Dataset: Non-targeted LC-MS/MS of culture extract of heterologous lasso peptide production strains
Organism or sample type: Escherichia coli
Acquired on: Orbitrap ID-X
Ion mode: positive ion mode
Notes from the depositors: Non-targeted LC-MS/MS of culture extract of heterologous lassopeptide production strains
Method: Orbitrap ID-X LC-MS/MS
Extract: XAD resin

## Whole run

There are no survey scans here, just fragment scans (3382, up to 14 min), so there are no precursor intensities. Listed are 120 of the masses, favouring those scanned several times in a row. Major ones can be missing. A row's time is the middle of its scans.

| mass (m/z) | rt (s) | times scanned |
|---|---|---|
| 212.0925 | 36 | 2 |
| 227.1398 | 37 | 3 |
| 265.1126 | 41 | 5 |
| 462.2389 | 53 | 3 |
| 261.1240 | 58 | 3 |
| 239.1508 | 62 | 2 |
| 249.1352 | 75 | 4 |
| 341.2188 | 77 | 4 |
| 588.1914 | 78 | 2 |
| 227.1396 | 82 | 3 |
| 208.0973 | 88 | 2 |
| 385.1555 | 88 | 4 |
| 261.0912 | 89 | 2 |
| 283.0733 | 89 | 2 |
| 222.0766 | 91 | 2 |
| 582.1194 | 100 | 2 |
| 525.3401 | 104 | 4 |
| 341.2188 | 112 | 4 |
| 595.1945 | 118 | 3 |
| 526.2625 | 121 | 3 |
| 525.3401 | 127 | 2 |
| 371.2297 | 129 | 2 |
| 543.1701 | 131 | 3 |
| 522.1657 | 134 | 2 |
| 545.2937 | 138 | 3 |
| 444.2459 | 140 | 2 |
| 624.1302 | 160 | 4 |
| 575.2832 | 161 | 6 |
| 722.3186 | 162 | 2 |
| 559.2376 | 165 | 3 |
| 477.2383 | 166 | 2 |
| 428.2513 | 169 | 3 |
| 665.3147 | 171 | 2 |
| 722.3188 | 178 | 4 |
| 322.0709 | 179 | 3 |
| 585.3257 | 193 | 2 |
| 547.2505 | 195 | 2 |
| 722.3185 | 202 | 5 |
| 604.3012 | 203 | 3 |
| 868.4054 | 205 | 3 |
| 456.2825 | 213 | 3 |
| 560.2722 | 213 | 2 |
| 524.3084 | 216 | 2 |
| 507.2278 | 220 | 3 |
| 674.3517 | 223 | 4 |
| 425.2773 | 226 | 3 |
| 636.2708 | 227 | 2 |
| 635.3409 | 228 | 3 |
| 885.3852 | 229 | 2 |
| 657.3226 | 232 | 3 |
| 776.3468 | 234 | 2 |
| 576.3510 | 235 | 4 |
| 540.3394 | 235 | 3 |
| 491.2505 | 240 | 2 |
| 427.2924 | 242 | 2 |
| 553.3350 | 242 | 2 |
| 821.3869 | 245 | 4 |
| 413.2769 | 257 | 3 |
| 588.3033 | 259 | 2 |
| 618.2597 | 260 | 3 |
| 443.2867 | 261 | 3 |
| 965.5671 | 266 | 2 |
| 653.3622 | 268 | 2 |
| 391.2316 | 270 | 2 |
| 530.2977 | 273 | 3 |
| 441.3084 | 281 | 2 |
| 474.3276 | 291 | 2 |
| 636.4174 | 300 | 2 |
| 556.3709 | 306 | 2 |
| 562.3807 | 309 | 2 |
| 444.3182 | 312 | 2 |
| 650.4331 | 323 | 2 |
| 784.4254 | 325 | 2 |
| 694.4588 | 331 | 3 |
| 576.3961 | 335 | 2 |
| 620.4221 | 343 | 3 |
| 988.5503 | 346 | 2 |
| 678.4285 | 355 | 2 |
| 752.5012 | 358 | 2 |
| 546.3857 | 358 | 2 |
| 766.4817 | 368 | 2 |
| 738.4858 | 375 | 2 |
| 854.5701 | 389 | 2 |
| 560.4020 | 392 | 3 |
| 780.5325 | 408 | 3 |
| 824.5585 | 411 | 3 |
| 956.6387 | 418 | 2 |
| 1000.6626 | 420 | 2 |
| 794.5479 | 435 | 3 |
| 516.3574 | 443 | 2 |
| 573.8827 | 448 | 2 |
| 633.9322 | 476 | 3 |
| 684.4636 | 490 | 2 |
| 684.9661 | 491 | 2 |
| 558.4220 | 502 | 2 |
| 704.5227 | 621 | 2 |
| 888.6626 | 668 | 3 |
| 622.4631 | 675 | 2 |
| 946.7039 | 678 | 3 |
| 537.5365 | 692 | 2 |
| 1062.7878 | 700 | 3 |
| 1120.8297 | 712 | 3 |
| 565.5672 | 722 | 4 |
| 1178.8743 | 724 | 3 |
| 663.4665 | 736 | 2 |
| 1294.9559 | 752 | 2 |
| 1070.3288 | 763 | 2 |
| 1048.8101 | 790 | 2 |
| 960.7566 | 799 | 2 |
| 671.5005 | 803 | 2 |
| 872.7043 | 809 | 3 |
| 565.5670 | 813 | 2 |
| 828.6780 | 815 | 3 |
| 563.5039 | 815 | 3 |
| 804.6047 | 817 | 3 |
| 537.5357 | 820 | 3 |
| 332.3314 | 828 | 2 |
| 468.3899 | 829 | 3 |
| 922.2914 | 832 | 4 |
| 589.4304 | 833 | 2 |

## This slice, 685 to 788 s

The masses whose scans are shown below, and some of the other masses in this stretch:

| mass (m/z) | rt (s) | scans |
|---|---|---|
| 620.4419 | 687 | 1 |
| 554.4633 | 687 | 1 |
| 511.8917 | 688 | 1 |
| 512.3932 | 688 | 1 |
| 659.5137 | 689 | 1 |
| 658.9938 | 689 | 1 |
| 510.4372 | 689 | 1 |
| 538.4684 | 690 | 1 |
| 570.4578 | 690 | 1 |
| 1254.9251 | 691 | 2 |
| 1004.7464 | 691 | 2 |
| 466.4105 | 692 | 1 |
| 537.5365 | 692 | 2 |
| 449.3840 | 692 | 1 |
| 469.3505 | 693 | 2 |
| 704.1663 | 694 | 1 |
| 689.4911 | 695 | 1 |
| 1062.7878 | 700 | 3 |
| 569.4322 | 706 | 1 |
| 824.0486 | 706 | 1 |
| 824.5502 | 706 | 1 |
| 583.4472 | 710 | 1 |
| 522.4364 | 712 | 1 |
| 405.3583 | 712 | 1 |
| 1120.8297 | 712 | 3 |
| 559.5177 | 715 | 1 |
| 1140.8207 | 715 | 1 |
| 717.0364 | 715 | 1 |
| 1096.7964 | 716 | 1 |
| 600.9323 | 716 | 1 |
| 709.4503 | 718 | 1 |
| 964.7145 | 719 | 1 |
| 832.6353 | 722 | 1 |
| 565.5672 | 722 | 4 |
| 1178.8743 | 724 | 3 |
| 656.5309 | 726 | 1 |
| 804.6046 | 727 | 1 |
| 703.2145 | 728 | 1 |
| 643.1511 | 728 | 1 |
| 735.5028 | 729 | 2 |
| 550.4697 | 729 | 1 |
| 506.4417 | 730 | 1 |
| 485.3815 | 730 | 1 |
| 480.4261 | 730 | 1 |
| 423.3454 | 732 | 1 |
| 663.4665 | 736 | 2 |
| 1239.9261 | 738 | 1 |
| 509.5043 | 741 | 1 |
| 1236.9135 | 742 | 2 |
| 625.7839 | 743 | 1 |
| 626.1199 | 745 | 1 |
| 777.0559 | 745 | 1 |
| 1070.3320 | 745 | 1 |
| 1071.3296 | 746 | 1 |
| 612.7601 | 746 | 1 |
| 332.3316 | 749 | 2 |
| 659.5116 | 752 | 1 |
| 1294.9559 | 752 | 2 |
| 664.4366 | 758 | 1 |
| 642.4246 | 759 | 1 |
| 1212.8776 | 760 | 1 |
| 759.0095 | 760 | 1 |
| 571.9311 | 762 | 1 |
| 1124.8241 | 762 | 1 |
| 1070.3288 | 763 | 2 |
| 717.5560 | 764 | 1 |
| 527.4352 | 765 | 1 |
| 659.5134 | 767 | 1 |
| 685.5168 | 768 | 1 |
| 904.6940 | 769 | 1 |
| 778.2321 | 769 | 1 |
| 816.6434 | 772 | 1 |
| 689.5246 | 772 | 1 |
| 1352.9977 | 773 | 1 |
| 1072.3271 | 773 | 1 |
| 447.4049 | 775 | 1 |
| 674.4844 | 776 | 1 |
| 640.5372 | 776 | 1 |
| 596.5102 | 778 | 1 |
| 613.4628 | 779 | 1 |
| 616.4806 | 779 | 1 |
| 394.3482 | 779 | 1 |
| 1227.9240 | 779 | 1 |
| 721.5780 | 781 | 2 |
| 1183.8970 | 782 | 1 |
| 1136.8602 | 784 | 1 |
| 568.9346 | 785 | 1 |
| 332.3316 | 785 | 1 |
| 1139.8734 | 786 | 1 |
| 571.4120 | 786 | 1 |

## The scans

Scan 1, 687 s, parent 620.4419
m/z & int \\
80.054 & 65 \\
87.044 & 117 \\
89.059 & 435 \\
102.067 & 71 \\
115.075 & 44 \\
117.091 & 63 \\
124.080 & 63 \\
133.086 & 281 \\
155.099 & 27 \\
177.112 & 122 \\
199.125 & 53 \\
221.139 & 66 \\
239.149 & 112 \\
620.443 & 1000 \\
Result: Fragments with one fitting formula: 115.075 C6H11O2+, 89.059 C4H9O2+, 87.044 C4H7O2+. Possible markers: 89.059 (polyethylene glycol unit).

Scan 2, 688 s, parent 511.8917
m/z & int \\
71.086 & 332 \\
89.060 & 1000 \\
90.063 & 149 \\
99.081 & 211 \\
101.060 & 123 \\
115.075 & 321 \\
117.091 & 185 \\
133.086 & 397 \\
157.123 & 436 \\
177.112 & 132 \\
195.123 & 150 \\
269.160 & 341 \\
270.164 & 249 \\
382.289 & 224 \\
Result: Fragments with one fitting formula: 157.123 C9H17O2+, 117.091 C6H13O2+, 115.075 C6H11O2+, 101.060 C5H9O2+, 99.081 C6H11O+, 89.060 C4H9O2+, 71.086 C5H11+. Possible markers: 89.060 (polyethylene glycol unit).

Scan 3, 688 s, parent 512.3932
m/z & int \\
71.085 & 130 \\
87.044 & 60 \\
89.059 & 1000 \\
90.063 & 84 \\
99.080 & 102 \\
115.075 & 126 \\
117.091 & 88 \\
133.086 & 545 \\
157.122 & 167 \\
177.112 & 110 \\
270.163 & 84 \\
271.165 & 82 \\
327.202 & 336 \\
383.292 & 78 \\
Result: Fragments with one fitting formula: 89.059 C4H9O2+, 87.044 C4H7O2+, 71.085 C5H11+. Possible markers: 89.059 (polyethylene glycol unit).

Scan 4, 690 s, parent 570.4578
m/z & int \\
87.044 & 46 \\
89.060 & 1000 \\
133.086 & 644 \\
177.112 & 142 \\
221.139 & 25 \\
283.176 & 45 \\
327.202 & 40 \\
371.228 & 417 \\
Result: Ion C29H64NO9+, likely [M+NH4]+ of C29H60O9; structure open.
Fragment ions:
m/z 371.228 C16H35O9+ loss of C13H29N
m/z 327.202 C14H31O8+
m/z 283.176 C12H27O7+
m/z 177.112 C8H17O4+
m/z 89.060 C4H9O2+
m/z 87.044 C4H7O2+
Ranked candidates for C29H60O9 [M+NH4]+:
CCCCCCCCCCCC(C)OCCOCCOCCOCCOCCOCCOCCOCCO: 0.26
CCCCCCCCCCCCCOCCOCCOCCOCCOCCOCCOCCOCCO: 0.14
CCCCCCCCCCC(CC)OCCOCCOCCOCCOCCOCCOCCOCCO (in silico): 0.04
CCCCCCC(CCCCCC)OCCOCCOCCOCCOCCOCCOCCOCCO (in silico): 0.03
not listed: 0.53

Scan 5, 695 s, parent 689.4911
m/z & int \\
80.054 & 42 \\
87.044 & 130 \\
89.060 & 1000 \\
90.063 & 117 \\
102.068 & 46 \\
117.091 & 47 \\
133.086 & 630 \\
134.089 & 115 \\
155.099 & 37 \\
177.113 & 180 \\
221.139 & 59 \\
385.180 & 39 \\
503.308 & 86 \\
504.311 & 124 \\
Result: Fragments with one fitting formula: 89.060 C4H9O2+, 87.044 C4H7O2+. Possible markers: 89.060 (polyethylene glycol unit).

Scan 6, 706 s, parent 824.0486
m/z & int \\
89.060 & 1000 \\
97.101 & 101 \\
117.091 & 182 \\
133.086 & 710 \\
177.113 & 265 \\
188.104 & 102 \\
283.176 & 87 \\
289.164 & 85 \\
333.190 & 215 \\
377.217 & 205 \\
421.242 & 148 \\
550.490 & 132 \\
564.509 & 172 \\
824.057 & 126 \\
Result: Fragments with one fitting formula: 117.091 C6H13O2+, 97.101 C7H13+, 89.060 C4H9O2+. Possible markers: 89.060 (polyethylene glycol unit).

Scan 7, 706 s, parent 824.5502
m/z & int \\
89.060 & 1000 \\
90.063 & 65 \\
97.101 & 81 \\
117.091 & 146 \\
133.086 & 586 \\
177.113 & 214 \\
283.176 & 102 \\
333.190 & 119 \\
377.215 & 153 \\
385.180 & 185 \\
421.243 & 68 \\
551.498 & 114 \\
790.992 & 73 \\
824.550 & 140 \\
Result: Fragments with one fitting formula: 117.091 C6H13O2+, 97.101 C7H13+, 89.060 C4H9O2+. Possible markers: 89.060 (polyethylene glycol unit).

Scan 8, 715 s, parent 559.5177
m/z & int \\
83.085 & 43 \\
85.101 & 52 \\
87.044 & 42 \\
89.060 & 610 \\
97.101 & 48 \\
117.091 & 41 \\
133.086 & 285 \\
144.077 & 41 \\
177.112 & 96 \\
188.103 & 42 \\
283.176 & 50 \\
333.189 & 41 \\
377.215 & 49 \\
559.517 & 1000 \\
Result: Tentatively N-[2-(hexadecanoylamino)ethyl]hexadecanamide, CCCCCCCCCCCCCCCC(=O)NCCNC(=O)CCCCCCCCCCCCCCC or a related isomer (C34H68N2O2, [M+Na]+). Likely class: Fatty Acyls. This ion alone may not settle the call.
Fragment ions:
m/z 559.517 C34H68N2NaO2+ precursor
m/z 117.091 C6H13O2+
m/z 97.101 C7H13+
m/z 87.044 C4H7O2+
m/z 85.101 C6H13+
m/z 83.085 C6H11+

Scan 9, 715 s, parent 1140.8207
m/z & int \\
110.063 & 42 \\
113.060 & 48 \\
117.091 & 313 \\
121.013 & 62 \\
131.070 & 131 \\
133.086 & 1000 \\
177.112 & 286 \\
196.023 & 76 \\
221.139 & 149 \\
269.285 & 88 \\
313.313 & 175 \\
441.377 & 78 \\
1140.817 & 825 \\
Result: Tentatively Polyethylene glycol cetyl ether, CCCCCCCCCCCCCCCCOCCOCCOCCOCCOCCOCCOCCOCCOCCOCCOCCOCCOCCOCCOCCOCCOCCOCCOCCOCCO or a related isomer (C56H114O21, [M+NH4]+).
Fragment ions:
m/z 1140.817 C56H118NO21+ precursor
m/z 269.285 C18H37O+
m/z 221.139 C10H21O5+
m/z 177.112 C8H17O4+
m/z 131.070 C6H11O3+
m/z 121.013 C3H5O5+
m/z 117.091 C6H13O2+
m/z 113.060 C6H9O2+

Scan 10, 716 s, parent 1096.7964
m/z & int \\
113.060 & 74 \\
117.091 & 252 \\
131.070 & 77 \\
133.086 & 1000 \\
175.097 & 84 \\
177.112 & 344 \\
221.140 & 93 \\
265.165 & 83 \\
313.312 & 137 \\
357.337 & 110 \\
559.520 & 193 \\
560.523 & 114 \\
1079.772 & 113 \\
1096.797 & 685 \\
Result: Ion C54H114NO20+, likely [M+NH4]+ of C54H110O20; structure open.
Fragment ions:
m/z 1096.797 C54H114NO20+ precursor
m/z 357.337 C22H45O3+
m/z 265.165 C12H25O6+
m/z 177.112 C8H17O4+
m/z 175.097 C8H15O4+
m/z 131.070 C6H11O3+
m/z 117.091 C6H13O2+
m/z 113.060 C6H9O2+
Ranked candidates for C54H110O20 [M+NH4]+:
CCCCCCCCCCCCCCCCOCCOCCOCCOCCOCCOCCOCCOCCOCCOCCOCCOCCOCCOCCOCCOCCOCCOCCOCCO: 0.45
not listed: 0.55

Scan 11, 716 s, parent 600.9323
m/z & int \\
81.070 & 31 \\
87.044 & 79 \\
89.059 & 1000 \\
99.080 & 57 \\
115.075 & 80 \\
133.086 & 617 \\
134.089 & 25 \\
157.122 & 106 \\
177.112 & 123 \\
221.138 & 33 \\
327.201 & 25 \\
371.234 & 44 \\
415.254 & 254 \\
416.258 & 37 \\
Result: Fragments with one fitting formula: 89.059 C4H9O2+, 87.044 C4H7O2+. Possible markers: 89.059 (polyethylene glycol unit).

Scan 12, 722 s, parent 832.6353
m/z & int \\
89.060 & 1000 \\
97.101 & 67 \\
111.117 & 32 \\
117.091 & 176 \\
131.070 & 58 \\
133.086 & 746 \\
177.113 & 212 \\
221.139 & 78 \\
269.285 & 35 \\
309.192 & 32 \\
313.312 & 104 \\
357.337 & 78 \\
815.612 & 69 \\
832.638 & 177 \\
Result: Ion C42H90NO14+, likely [M+NH4]+ of C42H86O14; structure open. Likely class: Organooxygen compounds.
Fragment ions:
m/z 832.638 C42H90NO14+ precursor
m/z 815.612 C42H87O14+ loss of NH3
m/z 357.337 C22H45O3+
m/z 221.139 C10H21O5+
m/z 177.113 C8H17O4+
m/z 131.070 C6H11O3+
m/z 117.091 C6H13O2+
m/z 97.101 C7H13+
m/z 89.060 C4H9O2+

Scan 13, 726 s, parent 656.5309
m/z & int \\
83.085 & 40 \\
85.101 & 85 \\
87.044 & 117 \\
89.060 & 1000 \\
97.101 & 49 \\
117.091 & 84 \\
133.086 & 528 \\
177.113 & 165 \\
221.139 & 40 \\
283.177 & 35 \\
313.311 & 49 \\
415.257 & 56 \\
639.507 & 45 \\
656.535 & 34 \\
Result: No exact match. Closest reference: Polidocanol, CCCCCCCCCCCCOCCOCCOCCOCCOCCOCCOCCOCCOCCO ([M+NH4]+ 600.4681), shifted by +56.0626 (+C4H8). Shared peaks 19, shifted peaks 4. Ion C34H74NO10+, neutral C34H70O10. Likely change: C4H8 more (longer chain). The link is tentative.
Fragment ions:
m/z 656.535 C34H74NO10+ precursor
m/z 639.507 C34H71O10+ loss of NH3
m/z 313.311 C20H41O2+
m/z 117.091 C6H13O2+
m/z 97.101 C7H13+
m/z 87.044 C4H7O2+
m/z 85.101 C6H13+
m/z 83.085 C6H11+

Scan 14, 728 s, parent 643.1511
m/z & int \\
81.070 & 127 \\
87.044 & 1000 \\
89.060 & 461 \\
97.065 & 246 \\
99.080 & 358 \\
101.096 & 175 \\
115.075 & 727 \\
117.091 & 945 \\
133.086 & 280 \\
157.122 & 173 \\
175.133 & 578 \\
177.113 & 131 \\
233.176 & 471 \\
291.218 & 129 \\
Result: Formula C27H30O18 ([M+H]+), rings plus double bonds: 13. No structure assigned.
Fragment ions:
m/z 177.113 C8H17O4+
m/z 175.133 C9H19O3+
m/z 157.122 C9H17O2+
m/z 117.091 C6H13O2+
m/z 115.075 C6H11O2+
m/z 101.096 C6H13O+
m/z 99.080 C6H11O+
m/z 97.065 C6H9O+
m/z 89.060 C4H9O2+
m/z 87.044 C4H7O2+
m/z 81.070 C6H9+

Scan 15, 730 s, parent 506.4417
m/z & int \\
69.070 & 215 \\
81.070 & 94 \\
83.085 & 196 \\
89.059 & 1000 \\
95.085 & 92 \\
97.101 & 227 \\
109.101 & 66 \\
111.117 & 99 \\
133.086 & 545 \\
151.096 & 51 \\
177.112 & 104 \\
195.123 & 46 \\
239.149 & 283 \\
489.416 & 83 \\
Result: Ion C28H60NO6+, likely [M+NH4]+ of C28H56O6; structure open. Likely class: Organooxygen compounds.
Fragment ions:
m/z 489.416 C28H57O6+ loss of NH3
m/z 239.149 C10H23O6+
m/z 195.123 C8H19O5+
m/z 151.096 C6H15O4+
m/z 111.117 C8H15+
m/z 109.101 C8H13+
m/z 97.101 C7H13+
m/z 95.085 C7H11+
m/z 83.085 C6H11+
m/z 81.070 C6H9+
m/z 69.070 C5H9+
Ranked candidates for C28H56O6 [M+NH4]+:
CCCCCCCCC=CCCCCCCCCOCCOCCOCCOCCOCCO: 0.49
not listed: 0.51

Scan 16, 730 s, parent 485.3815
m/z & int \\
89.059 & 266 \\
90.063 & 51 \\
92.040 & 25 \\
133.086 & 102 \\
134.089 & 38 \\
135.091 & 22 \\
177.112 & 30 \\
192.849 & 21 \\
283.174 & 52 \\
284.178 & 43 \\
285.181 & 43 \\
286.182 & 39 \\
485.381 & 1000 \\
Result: Ion C26H54NaO6+, likely [M+Na]+ of C26H54O6; structure open. Likely class: Organooxygen compounds. This ion alone may not settle the call.

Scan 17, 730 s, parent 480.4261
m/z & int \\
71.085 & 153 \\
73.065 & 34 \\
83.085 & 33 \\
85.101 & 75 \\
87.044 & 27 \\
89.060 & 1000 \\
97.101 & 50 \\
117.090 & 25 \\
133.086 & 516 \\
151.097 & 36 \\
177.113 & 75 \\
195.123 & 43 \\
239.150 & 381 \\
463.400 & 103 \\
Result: Appears at about the same time as scan 16, and the two masses fit one molecule, C26H54O6, as [M+Na]+ there and [M+NH4]+ here. That would make the ion C26H58NO6+.
Fragment ions:
m/z 463.400 C26H55O6+ loss of NH3
m/z 239.150 C10H23O6+
m/z 195.123 C8H19O5+
m/z 97.101 C7H13+
m/z 85.101 C6H13+
m/z 71.085 C5H11+
Ranked candidates for C26H54O6 [M+NH4]+:
2-[2-[2-[2-(2-hexadecoxyethoxy)ethoxy]ethoxy]ethoxy]ethanol, CCCCCCCCCCCCCCCCOCCOCCOCCOCCOCCO: 0.48
not listed: 0.52

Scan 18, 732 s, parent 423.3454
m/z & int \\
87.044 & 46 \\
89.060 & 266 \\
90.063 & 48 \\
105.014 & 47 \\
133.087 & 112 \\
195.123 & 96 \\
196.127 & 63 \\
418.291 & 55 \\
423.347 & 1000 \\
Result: Ion C24H48NaO4+, likely [M+Na]+ of C24H48O4; structure open. Likely class: Organooxygen compounds. This ion alone may not settle the call.
Fragment ions:
m/z 423.347 C24H48NaO4+ precursor
m/z 87.044 C4H7O2+

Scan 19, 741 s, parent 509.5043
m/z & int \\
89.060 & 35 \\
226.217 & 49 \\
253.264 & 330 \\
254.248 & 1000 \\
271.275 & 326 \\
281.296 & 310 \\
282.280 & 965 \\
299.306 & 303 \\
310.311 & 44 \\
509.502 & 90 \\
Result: Ion C32H65N2O2+, likely [M+H]+ of C32H64N2O2; structure open. Likely class: Fatty Acyls.
Fragment ions:
m/z 509.502 C32H65N2O2+ precursor
m/z 310.311 C20H40NO+ loss of C12H25NO
m/z 299.306 C18H39N2O+
m/z 282.280 C18H36NO+
m/z 281.296 C18H37N2+
m/z 271.275 C16H35N2O+
m/z 254.248 C16H32NO+
m/z 253.264 C16H33N2+
m/z 226.217 C14H28NO+
Ranked candidates for C32H64N2O2 [M+H]+:
N-[2-(tetradecanoylamino)ethyl]hexadecanamide, CCCCCCCCCCCCCCCC(=O)NCCNC(=O)CCCCCCCCCCCCC: 0.50
not listed: 0.50

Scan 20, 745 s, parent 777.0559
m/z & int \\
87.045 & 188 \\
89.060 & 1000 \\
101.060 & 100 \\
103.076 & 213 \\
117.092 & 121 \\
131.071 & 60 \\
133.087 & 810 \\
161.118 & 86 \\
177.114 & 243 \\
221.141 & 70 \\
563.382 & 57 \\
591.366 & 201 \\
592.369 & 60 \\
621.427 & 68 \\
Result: Fragments with one fitting formula: 103.076 C5H11O2+, 101.060 C5H9O2+, 89.060 C4H9O2+, 87.045 C4H7O2+. Possible markers: 89.060 (polyethylene glycol unit).

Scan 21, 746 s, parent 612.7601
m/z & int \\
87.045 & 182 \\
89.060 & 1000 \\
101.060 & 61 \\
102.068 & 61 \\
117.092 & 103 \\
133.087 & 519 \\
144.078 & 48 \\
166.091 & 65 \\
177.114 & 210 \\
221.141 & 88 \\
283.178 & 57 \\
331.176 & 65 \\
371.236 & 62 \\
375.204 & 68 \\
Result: Fragments with one fitting formula: 101.060 C5H9O2+, 89.060 C4H9O2+, 87.045 C4H7O2+. Possible markers: 89.060 (polyethylene glycol unit).

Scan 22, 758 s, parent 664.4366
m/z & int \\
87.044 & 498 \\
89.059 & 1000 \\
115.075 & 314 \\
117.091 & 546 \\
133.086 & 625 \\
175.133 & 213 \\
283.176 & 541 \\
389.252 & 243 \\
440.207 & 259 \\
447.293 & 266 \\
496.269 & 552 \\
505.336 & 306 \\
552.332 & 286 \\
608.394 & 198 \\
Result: Fragments with one fitting formula: 89.059 C4H9O2+, 87.044 C4H7O2+. Possible markers: 89.059 (polyethylene glycol unit).

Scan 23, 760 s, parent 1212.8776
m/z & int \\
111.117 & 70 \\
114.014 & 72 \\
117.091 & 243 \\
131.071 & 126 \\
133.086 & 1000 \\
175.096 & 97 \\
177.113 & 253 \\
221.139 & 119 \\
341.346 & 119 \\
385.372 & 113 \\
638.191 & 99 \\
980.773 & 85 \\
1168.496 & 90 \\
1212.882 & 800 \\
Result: Ion C60H126NO22+, likely [M+NH4]+ of C60H122O22; structure open.
Fragment ions:
m/z 1212.882 C60H126NO22+ precursor
m/z 385.372 C27H47N+•
m/z 221.139 C10H21O5+
m/z 177.113 C8H17O4+
m/z 175.096 C8H15O4+
m/z 131.071 C6H11O3+
m/z 117.091 C6H13O2+
m/z 111.117 C8H15+
Ranked candidates for C60H122O22 [M+NH4]+:
CCCCCCCCCCCCCCCCCCOCCOCCOCCOCCOCCOCCOCCOCCOCCOCCOCCOCCOCCOCCOCCOCCOCCOCCOCCOCCOCCO: 0.49
not listed: 0.51

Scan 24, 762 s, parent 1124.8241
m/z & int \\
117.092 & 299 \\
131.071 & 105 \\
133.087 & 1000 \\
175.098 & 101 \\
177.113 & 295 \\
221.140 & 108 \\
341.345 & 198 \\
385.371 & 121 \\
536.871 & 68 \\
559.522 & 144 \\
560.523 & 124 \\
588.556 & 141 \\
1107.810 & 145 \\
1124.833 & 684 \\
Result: Fragments with one fitting formula: 131.071 C6H11O3+.

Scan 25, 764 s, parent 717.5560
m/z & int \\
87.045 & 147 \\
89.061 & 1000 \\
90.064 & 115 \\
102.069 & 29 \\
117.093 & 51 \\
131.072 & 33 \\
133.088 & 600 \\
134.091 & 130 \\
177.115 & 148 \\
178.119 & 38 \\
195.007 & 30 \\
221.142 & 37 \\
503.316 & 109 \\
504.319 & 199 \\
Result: Tentative composition C36H78NO12+. The selected precursor is its M+1 isotope peak.

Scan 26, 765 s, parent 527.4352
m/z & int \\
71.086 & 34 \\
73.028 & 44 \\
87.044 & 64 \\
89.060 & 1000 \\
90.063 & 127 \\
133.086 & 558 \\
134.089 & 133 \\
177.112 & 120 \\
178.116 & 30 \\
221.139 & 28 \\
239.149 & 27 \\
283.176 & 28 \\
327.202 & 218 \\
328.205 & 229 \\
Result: Ion C27H60NO8+, likely [M+NH4]+ of C27H56O8; structure open. Likely class: Organooxygen compounds. The selected precursor is its M+1 isotope peak.

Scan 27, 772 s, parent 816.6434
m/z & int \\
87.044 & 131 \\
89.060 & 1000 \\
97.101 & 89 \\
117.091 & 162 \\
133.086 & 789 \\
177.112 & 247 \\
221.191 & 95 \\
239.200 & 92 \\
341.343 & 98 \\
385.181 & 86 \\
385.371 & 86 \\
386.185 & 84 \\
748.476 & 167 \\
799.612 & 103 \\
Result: Ion C42H90NO13+, likely [M+NH4]+ of C42H86O13; structure open. Likely class: Organooxygen compounds.
Fragment ions:
m/z 799.612 C42H87O13+ loss of NH3
m/z 341.343 C22H45O2+
m/z 239.200 C15H27O2+
m/z 221.191 C15H25O+
m/z 177.112 C8H17O4+
m/z 117.091 C6H13O2+
m/z 97.101 C7H13+
m/z 89.060 C4H9O2+
m/z 87.044 C4H7O2+

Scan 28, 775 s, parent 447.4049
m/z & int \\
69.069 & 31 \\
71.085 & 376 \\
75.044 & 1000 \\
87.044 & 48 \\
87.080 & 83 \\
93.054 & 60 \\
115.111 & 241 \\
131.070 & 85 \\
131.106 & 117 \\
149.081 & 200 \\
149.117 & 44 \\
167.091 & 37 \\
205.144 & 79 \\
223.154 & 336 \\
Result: Ion C26H55O5+, likely [M+H]+ of C26H54O5; structure open. Likely class: Glycerolipids.
Fragment ions:
m/z 223.154 C10H23O5+
m/z 205.144 C10H21O4+
m/z 149.117 C7H17O3+
m/z 149.081 C6H13O4+
m/z 131.106 C7H15O2+
m/z 131.070 C6H11O3+
m/z 115.111 C7H15O+
m/z 93.054 C3H9O3+
m/z 87.080 C5H11O+
m/z 87.044 C4H7O2+
m/z 75.044 C3H7O2+
m/z 71.085 C5H11+

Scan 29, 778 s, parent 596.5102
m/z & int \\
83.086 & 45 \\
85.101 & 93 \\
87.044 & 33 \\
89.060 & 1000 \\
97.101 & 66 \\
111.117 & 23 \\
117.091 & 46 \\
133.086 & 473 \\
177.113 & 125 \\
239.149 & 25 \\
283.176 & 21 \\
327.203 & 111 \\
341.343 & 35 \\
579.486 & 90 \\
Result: Ion C32H70NO8+, likely [M+NH4]+ of C32H66O8; structure open. Likely class: Organooxygen compounds.
Fragment ions:
m/z 117.091 C6H13O2+
m/z 97.101 C7H13+
m/z 85.101 C6H13+
m/z 83.086 C6H11+
Ranked candidates for C32H66O8 [M+NH4]+:
CCCCCCCCCCCCCCCCCCOCCOCCOCCOCCOCCOCCOCCO: 0.51
not listed: 0.49

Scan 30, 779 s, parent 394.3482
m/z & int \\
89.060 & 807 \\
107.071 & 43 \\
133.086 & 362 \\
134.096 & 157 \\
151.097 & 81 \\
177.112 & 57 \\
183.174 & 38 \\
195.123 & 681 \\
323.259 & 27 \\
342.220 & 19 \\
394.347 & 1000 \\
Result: Fragments with one fitting formula: 151.097 C6H15O4+, 134.096 C9H12N+, 107.071 C4H11O3+, 89.060 C4H9O2+. Possible markers: 89.060 (polyethylene glycol unit).

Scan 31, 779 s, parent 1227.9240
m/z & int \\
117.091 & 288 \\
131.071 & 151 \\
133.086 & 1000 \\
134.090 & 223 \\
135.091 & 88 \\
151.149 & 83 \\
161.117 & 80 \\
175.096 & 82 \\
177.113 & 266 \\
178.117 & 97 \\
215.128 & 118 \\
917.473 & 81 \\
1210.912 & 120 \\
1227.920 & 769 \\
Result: Fragments with one fitting formula: 161.117 C8H17O3+, 151.149 C11H19+, 131.071 C6H11O3+, 117.091 C6H13O2+.

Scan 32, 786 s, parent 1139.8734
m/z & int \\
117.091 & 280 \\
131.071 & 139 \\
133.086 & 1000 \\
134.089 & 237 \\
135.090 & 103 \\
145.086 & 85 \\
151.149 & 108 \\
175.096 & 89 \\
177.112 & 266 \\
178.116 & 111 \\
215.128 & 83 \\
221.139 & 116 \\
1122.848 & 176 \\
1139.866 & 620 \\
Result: Losses from the precursor: NH3 to 1122.848. Fragments with one fitting formula: 151.149 C11H19+, 145.086 C7H13O3+, 131.071 C6H11O3+, 117.091 C6H13O2+.

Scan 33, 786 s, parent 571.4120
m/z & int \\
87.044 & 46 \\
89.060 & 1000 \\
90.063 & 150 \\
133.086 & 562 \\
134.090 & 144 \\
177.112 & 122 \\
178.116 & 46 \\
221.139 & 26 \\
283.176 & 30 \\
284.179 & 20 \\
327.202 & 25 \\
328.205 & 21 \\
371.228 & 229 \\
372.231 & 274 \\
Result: Fragments with one fitting formula: 89.060 C4H9O2+. Possible markers: 89.060 (polyethylene glycol unit).

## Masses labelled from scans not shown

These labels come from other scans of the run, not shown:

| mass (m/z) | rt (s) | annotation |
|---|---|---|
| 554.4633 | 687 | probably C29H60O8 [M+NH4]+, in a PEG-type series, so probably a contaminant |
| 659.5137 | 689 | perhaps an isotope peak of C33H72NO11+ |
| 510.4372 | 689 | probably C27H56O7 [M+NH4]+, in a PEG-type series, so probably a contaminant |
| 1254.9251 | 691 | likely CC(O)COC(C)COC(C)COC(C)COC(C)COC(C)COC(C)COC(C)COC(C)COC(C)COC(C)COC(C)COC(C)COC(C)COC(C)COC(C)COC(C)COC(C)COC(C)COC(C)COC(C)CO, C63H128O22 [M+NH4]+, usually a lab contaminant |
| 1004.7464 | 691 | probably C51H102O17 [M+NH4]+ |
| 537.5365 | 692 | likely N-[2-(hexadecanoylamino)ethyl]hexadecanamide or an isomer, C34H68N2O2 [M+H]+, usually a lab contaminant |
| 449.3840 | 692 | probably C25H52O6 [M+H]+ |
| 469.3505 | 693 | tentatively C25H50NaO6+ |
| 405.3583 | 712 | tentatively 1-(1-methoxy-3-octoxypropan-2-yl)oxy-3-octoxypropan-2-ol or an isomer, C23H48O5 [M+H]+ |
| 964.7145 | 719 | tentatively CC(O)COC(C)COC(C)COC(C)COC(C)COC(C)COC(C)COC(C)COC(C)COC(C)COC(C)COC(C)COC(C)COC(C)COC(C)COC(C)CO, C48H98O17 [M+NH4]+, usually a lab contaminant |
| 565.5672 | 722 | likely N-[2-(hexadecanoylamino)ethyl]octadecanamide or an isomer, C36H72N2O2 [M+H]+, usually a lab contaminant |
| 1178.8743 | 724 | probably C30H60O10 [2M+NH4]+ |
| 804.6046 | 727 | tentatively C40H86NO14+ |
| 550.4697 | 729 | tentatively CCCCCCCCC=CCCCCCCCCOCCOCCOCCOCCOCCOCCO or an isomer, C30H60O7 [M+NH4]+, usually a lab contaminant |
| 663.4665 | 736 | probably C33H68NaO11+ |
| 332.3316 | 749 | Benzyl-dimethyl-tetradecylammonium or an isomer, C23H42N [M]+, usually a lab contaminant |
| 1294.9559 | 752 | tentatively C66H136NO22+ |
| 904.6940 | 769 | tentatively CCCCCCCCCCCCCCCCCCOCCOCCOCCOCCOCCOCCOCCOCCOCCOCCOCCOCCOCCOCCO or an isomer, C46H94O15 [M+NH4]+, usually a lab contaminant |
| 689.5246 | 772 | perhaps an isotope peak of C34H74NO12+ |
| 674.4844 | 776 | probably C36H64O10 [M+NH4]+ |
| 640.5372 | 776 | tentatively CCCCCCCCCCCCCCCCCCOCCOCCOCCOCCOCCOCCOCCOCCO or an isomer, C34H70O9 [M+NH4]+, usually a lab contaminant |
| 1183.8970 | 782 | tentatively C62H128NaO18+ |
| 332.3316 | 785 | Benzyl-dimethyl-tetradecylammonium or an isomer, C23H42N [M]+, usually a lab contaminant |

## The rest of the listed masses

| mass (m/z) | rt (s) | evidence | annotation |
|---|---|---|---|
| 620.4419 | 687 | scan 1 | no label |
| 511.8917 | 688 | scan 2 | no label |
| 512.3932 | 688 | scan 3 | no label |
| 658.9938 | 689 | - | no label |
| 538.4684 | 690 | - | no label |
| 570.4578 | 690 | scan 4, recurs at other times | probably C29H60O9 [M+NH4]+ (perhaps background, or a peak's tail) |
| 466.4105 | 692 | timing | probably [M+NH4]+ of the molecule that gives 449.3840 (C25H52O6) |
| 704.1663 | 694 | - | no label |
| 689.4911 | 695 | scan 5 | no label |
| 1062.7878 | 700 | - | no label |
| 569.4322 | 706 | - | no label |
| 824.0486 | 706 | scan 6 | no label |
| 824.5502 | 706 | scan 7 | no label |
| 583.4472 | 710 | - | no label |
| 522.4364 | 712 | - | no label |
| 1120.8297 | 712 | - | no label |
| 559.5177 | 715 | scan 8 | tentatively N-[2-(hexadecanoylamino)ethyl]hexadecanamide or an isomer, C34H68N2O2 [M+Na]+, usually a lab contaminant |
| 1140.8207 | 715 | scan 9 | tentatively Polyethylene glycol cetyl ether or an isomer, C56H114O21 [M+NH4]+, usually a lab contaminant |
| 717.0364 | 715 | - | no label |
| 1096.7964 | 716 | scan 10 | probably C54H110O20 [M+NH4]+ |
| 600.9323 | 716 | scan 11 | no label |
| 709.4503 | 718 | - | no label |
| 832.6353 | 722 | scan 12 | probably C42H86O14 [M+NH4]+ |
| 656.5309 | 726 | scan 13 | probably C34H70O10 [M+NH4]+ |
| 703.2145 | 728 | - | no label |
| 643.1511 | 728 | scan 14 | probably C27H30O18 [M+H]+ |
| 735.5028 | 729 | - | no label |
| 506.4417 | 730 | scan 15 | probably C28H56O6 [M+NH4]+ |
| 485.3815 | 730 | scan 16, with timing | probably [M+Na]+ of the molecule that gives 480.4261 (C26H54O6) |
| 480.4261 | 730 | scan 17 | probably C26H54O6 [M+NH4]+ |
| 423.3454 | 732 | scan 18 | probably C24H48O4 [M+Na]+ |
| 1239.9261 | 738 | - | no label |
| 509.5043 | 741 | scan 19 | probably C32H64N2O2 [M+H]+ |
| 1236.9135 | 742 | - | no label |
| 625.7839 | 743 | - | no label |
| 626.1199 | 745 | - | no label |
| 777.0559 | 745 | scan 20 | no label |
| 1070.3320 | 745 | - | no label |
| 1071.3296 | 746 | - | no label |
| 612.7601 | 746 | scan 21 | no label |
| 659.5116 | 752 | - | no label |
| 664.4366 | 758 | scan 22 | no label |
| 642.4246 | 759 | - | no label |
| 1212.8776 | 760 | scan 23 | probably C60H122O22 [M+NH4]+ |
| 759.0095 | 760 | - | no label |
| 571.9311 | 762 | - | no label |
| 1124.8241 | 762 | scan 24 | no label |
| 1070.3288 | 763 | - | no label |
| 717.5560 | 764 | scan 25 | perhaps an isotope peak of C36H78NO12+ |
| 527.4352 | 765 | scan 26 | perhaps an isotope peak of C27H60NO8+ |
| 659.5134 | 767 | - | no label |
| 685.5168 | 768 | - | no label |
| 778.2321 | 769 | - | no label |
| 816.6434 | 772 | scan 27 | probably C42H86O13 [M+NH4]+ |
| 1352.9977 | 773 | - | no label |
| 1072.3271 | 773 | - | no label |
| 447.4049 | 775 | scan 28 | probably C26H54O5 [M+H]+ |
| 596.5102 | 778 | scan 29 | probably C32H66O8 [M+NH4]+ |
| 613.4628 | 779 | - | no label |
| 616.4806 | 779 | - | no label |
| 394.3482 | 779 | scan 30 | no label |
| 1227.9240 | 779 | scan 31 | no label |
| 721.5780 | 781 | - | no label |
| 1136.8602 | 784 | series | likely an ethoxylated polymer, one of a series with steps of C2H4O |
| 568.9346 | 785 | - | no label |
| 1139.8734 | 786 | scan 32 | no label |
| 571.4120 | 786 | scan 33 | no label |

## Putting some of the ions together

- At 692 s, 2 masses probably come from one molecule, C25H52O6: 449.3840 [M+H]+ and 466.4105 [M+NH4]+.
- At 730 s, 2 masses probably come from one molecule, C26H54O6: 480.4261 [M+NH4]+ and 485.3815 [M+Na]+.